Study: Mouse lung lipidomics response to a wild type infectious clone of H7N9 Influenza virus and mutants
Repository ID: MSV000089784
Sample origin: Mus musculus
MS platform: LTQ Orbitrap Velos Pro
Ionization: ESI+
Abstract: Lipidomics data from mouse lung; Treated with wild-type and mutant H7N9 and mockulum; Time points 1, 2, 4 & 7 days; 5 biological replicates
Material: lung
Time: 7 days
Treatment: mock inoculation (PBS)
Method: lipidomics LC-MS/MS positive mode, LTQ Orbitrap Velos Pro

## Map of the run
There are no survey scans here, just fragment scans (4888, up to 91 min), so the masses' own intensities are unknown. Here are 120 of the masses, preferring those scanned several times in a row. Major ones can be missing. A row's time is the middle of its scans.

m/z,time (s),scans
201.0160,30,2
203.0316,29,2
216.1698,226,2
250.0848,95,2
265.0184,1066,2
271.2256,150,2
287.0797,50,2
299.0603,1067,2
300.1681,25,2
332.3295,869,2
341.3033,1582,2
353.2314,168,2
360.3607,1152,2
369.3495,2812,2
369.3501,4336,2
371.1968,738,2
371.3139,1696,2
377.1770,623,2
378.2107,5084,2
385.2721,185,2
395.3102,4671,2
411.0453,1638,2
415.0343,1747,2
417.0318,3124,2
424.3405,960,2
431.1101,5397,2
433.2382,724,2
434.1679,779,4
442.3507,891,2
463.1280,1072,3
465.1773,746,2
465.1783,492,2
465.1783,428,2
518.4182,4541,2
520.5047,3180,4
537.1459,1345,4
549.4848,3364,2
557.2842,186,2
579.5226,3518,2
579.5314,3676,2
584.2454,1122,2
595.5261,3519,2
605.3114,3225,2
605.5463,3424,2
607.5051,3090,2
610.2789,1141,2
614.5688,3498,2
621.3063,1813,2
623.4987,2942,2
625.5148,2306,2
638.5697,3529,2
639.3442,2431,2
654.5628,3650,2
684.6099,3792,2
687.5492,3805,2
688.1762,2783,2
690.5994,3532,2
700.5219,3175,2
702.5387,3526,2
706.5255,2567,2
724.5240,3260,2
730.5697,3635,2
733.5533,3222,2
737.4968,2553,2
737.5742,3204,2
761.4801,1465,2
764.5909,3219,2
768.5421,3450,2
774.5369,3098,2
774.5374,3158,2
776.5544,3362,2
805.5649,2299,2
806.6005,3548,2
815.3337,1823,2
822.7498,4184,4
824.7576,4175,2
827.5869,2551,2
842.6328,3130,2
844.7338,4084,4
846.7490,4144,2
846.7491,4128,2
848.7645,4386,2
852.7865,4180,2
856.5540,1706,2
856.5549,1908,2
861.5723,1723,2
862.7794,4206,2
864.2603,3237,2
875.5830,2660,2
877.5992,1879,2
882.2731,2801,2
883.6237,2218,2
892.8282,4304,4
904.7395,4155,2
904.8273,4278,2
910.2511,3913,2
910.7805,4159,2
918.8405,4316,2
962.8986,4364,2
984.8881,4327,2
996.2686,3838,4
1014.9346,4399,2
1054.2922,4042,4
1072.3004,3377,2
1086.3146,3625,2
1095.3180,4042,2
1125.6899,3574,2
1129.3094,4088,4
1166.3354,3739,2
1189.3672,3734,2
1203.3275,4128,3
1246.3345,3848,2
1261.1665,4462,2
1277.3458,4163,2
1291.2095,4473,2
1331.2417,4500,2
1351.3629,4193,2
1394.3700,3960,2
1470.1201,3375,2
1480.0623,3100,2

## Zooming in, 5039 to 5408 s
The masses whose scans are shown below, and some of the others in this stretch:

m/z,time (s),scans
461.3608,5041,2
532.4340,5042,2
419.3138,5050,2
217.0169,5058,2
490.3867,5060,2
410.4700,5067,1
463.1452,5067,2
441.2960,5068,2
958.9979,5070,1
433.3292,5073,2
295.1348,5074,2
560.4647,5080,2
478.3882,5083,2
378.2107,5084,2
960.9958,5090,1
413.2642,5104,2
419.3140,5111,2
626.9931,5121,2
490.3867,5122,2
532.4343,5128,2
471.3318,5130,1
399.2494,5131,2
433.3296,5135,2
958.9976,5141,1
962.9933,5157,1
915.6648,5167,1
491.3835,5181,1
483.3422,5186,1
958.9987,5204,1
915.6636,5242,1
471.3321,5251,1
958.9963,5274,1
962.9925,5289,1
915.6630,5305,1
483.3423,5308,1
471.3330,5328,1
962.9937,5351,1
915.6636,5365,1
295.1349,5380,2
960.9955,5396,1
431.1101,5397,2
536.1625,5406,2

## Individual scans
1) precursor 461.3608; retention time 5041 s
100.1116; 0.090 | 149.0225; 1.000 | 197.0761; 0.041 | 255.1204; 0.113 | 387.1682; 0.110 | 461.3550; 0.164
Ion C29H49O4+, likely [M+H]+ of C29H48O4; structure open. Confidence 0.90. Likely class: Benzene and substituted derivatives.
Peak assignments: 149.0225 C8H5O3+
Structure candidates for C29H48O4 [M+H]+, most likely first: 1-O-decyl 2-O-undecyl benzene-1,2-dicarboxylate, CCCCCCCCCCCOC(=O)c1ccccc1C(=O)OCCCCCCCCCC 0.16; 2-henicosoxycarbonylbenzoic acid, CCCCCCCCCCCCCCCCCCCCCOC(=O)c1ccccc1C(=O)O 0.10; 2-O-heptan-2-yl 1-O-tetradecyl benzene-1,2-dicarboxylate, CCCCCCCCCCCCCCOC(=O)c1ccccc1C(=O)OC(C)CCCCC 0.03; other 0.71

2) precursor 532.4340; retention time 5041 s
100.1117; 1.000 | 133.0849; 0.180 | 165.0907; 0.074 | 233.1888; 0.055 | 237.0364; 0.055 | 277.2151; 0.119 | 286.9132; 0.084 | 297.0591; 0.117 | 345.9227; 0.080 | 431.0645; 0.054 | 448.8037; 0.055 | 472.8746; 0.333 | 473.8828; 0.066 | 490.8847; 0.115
Best ion formula, uncertain: C33H58NO4+. This scan alone may not settle the call. Confidence 0.69.
Peak assignments: 100.1117 C6H14N+; 165.0907 C10H13O2+; 233.1888 C16H25O+; 277.2151 C18H29O2+

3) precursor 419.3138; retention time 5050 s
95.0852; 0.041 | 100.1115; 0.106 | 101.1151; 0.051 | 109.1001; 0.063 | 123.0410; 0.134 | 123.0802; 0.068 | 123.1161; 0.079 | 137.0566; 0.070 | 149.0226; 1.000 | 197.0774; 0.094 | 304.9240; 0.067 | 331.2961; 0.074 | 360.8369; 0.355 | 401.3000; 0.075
Tentatively Diisononyl phthalate, CC(C)CCCCCCOC(=O)c1ccccc1C(=O)OCCCCCCC(C)C or a related isomer (C26H42O4, [M+H]+). Confidence 0.50.
Peak assignments: 95.0852 C7H11+; 109.1001 C8H13+; 123.0802 C8H11O+; 123.1161 C9H15+; 149.0226 C8H5O3+

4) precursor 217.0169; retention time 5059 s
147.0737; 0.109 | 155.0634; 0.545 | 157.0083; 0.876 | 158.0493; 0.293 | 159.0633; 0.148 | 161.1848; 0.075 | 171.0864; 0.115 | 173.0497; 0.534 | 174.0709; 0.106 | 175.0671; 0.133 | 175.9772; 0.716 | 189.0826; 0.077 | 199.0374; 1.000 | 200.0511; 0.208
No formula scored well. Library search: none.

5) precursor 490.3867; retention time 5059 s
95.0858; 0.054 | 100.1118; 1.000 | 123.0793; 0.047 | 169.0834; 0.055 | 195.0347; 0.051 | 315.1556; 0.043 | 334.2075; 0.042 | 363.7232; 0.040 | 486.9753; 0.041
Composition C30H52NO4+; not identified further. This scan alone may not settle the call. Confidence 0.95.
Peak assignments: 95.0858 C7H11+; 100.1118 C6H14N+; 123.0793 C8H11O+

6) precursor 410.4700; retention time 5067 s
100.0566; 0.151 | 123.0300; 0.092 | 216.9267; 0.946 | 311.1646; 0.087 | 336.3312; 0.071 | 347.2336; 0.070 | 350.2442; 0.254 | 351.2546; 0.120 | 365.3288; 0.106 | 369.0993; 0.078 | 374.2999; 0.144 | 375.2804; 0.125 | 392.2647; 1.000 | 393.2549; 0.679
Best ion formula, uncertain: C28H60N+.

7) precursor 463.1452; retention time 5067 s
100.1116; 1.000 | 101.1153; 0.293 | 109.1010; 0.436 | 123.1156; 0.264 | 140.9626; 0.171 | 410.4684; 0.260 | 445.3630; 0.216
Fragments with one fitting formula: 109.1010 C8H13+, 100.1116 C6H14N+. Formula candidates: C18H28N2O10P+, score 0.09. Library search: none.

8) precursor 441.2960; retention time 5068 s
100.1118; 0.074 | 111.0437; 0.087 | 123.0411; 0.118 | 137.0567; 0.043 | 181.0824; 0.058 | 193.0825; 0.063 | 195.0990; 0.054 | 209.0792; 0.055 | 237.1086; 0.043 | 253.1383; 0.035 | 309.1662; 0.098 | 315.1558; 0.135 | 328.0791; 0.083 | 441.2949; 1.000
Fragments with one fitting formula: 111.0437 C6H7O2+, 100.1118 C6H14N+. No formula scored well. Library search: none.

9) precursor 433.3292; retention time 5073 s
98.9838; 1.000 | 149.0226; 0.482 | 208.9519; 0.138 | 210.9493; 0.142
Best ion formula, uncertain: C27H45O4+. Some main peaks are unassigned, so the spectrum may be mixed.

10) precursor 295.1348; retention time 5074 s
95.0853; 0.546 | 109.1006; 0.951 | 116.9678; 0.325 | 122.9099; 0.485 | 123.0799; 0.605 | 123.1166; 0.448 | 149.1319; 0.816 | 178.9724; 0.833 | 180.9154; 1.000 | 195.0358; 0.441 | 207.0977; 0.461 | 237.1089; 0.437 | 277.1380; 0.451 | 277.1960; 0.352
Fragments with one fitting formula: 149.1319 C11H17+, 123.1166 C9H15+, 123.0799 C8H11O+, 109.1006 C8H13+, 95.0853 C7H11+. No formula scored well. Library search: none.

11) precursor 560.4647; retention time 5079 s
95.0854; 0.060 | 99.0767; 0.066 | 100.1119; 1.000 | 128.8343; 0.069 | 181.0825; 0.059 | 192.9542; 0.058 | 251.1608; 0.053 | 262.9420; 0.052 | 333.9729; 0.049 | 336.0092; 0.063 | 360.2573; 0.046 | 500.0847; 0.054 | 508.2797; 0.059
Best ion formula, uncertain: C35H62NO4+. Confidence 0.76.
Peak assignments: 95.0854 C7H11+; 100.1119 C6H14N+

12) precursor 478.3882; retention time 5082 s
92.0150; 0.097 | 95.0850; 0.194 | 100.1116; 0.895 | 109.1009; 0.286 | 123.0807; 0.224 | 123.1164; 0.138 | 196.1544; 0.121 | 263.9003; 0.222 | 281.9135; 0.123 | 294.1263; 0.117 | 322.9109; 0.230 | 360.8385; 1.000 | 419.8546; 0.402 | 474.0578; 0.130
Fragments with one fitting formula: 123.1164 C9H15+, 109.1009 C8H13+, 100.1116 C6H14N+, 95.0850 C7H11+. No formula scored well. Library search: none.

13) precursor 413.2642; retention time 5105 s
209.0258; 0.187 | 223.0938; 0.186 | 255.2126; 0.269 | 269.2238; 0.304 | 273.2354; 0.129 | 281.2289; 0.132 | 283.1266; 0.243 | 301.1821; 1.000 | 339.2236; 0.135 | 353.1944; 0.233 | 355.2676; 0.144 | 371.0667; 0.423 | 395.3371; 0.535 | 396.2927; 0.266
Best ion formula, uncertain: C24H38NaO4+.

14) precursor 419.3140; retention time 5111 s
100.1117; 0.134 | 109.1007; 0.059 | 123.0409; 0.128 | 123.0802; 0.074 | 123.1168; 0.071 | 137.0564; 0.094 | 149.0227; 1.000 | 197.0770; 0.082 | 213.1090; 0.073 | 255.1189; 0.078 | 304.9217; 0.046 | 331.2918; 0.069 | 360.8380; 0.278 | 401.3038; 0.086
Tentatively Diisononyl phthalate, CC(C)CCCCCCOC(=O)c1ccccc1C(=O)OCCCCCCC(C)C or a related isomer (C26H42O4, [M+H]+). Confidence 0.50.
Peak assignments: 109.1007 C8H13+; 123.0802 C8H11O+; 123.1168 C9H15+; 149.0227 C8H5O3+; 401.3038 C26H41O3+ (H2O lost)

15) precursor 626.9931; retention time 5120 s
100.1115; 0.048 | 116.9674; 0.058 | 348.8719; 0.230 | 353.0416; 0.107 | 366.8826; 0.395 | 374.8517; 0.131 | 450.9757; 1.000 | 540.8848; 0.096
Likely inorganic or metal-containing ion. Confidence 0.80.

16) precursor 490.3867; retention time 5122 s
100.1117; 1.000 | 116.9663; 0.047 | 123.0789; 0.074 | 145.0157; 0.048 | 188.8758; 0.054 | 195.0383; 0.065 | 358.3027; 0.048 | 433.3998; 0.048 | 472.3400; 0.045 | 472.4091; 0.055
Best ion formula, uncertain: C30H52NO4+. This scan alone may not settle the call. Confidence 0.82.
Peak assignments: 100.1117 C6H14N+

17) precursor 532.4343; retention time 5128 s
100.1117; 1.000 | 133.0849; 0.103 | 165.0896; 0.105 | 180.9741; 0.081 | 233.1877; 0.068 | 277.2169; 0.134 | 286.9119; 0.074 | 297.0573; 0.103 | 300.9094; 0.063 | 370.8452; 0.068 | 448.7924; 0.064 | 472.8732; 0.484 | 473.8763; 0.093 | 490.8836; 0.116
Fragments with one fitting formula: 100.1117 C6H14N+. No formula scored well. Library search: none.

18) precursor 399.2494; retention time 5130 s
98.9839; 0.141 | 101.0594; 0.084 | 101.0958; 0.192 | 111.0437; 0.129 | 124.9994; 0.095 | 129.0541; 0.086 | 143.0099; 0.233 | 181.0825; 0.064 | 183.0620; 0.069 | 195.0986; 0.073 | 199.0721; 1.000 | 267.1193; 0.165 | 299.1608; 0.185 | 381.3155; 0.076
Likely Tri(butoxyethyl)phosphate, CCCCOCCOP(=O)(OCCOCCCC)OCCOCCCC or a close isomer (C18H39O7P, [M+H]+). Confidence 0.86. Likely class: Organic phosphoric acids and derivatives.
Peak assignments: 98.9839 H4O4P+; 101.0594 C5H9O2+; 101.0958 C6H13O+; 111.0437 C6H7O2+; 124.9994 C2H6O4P+; 129.0541 C6H9O3+; 143.0099 C2H8O5P+; 199.0721 C6H16O5P+; 299.1608 C12H28O6P+ (C6H12O lost)
Structure candidates for C18H39O7P [M+H]+, most likely first: Tri(butoxyethyl)phosphate, CCCCOCCOP(=O)(OCCOCCCC)OCCOCCCC 0.44; other 0.56

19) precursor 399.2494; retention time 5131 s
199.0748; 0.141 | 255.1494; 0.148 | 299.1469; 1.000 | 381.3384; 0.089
Composition C18H40O7P+; not identified further. This scan alone may not settle the call. Some main peaks are unassigned, so the spectrum may be mixed.

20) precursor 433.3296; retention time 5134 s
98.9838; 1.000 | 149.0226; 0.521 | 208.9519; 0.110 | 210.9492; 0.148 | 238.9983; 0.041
Best ion formula, uncertain: C27H45O4+. Some main peaks are unassigned, so the spectrum may be mixed.

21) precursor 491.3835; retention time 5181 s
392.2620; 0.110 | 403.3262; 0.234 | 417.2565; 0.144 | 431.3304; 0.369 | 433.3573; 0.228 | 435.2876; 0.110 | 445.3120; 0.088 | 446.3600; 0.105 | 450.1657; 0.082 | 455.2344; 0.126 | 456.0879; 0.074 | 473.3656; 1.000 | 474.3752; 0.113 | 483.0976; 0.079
Best ion formula, uncertain: C29H51N2O4+. This scan alone may not settle the call.

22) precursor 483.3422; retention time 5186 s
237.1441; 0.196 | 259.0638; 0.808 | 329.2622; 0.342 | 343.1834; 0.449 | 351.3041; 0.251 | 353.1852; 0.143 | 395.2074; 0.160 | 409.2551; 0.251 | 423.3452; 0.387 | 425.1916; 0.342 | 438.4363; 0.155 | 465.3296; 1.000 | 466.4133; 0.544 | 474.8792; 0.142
Best ion formula, uncertain: C29H48NaO4+. This ion alone may not settle the call.

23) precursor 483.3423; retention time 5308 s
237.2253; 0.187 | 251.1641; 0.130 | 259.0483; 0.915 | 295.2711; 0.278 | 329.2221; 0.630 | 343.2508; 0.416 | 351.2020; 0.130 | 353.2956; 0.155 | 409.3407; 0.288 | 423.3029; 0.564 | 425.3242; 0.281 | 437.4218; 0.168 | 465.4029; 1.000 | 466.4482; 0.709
Best ion formula, uncertain: C29H48NaO4+. This ion alone may not settle the call.

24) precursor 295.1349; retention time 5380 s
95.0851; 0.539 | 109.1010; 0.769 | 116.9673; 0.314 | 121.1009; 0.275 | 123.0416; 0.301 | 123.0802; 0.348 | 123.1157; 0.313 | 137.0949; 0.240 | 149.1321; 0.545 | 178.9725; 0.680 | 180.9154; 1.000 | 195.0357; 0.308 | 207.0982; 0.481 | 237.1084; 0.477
Fragments with one fitting formula: 149.1321 C11H17+, 123.1157 C9H15+, 123.0802 C8H11O+, 121.1009 C9H13+, 109.1010 C8H13+, 95.0851 C7H11+. No formula scored well. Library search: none.

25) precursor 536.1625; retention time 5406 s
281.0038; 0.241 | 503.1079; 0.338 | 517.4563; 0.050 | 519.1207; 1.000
Likely siloxane background ion. This scan alone may not settle the call. Confidence 0.93.

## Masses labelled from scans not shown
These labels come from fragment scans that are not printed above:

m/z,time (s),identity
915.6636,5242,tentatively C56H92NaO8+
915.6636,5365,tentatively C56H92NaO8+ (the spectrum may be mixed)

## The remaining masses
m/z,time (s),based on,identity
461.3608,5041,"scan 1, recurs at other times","probably C29H48O4 [M+H]+ (perhaps background, or a peak's tail)"
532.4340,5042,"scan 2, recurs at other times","tentatively C33H58NO4+ (perhaps background, or a peak's tail)"
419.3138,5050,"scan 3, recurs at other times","tentatively Diisononyl phthalate or an isomer, C26H42O4 [M+H]+, usually a lab contaminant (perhaps background, or a peak's tail)"
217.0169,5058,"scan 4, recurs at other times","unlabelled (perhaps background, or a peak's tail)"
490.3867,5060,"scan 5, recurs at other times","probably C30H52NO4+ (perhaps background, or a peak's tail)"
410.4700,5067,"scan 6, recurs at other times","tentatively C28H60N+ (perhaps background, or a peak's tail)"
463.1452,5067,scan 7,unlabelled
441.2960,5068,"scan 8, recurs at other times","unlabelled (perhaps background, or a peak's tail)"
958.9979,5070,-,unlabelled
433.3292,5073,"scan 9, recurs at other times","tentatively C27H45O4+ (the spectrum may be mixed) (perhaps background, or a peak's tail)"
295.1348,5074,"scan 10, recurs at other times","unlabelled (perhaps background, or a peak's tail)"
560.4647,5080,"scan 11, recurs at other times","tentatively C35H62NO4+ (perhaps background, or a peak's tail)"
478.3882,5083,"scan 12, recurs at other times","unlabelled (perhaps background, or a peak's tail)"
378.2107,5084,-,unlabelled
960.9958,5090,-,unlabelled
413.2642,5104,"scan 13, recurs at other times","tentatively C24H38NaO4+ (perhaps background, or a peak's tail)"
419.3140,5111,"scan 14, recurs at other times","tentatively Diisononyl phthalate or an isomer, C26H42O4 [M+H]+, usually a lab contaminant (perhaps background, or a peak's tail)"
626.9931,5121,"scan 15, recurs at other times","probably an inorganic or metal-containing ion (perhaps background, or a peak's tail)"
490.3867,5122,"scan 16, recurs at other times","tentatively C30H52NO4+ (perhaps background, or a peak's tail)"
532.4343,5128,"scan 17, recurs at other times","unlabelled (perhaps background, or a peak's tail)"
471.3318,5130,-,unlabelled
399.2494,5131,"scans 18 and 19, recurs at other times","likely Tri(butoxyethyl)phosphate or an isomer, C18H39O7P [M+H]+, usually a lab contaminant (perhaps background, or a peak's tail)"
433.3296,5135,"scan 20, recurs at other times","tentatively C27H45O4+ (the spectrum may be mixed) (perhaps background, or a peak's tail)"
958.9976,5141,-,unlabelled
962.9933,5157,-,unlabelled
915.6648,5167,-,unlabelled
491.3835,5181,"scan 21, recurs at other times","tentatively C29H51N2O4+ (perhaps background, or a peak's tail)"
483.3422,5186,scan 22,tentatively C29H48NaO4+
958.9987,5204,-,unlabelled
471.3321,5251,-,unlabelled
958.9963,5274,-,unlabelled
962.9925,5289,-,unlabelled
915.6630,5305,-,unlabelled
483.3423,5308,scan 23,tentatively C29H48NaO4+
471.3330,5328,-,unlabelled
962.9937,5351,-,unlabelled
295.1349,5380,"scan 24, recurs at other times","unlabelled (perhaps background, or a peak's tail)"
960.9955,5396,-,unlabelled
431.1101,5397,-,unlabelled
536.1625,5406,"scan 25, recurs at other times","probably a siloxane background ion (perhaps background, or a peak's tail)"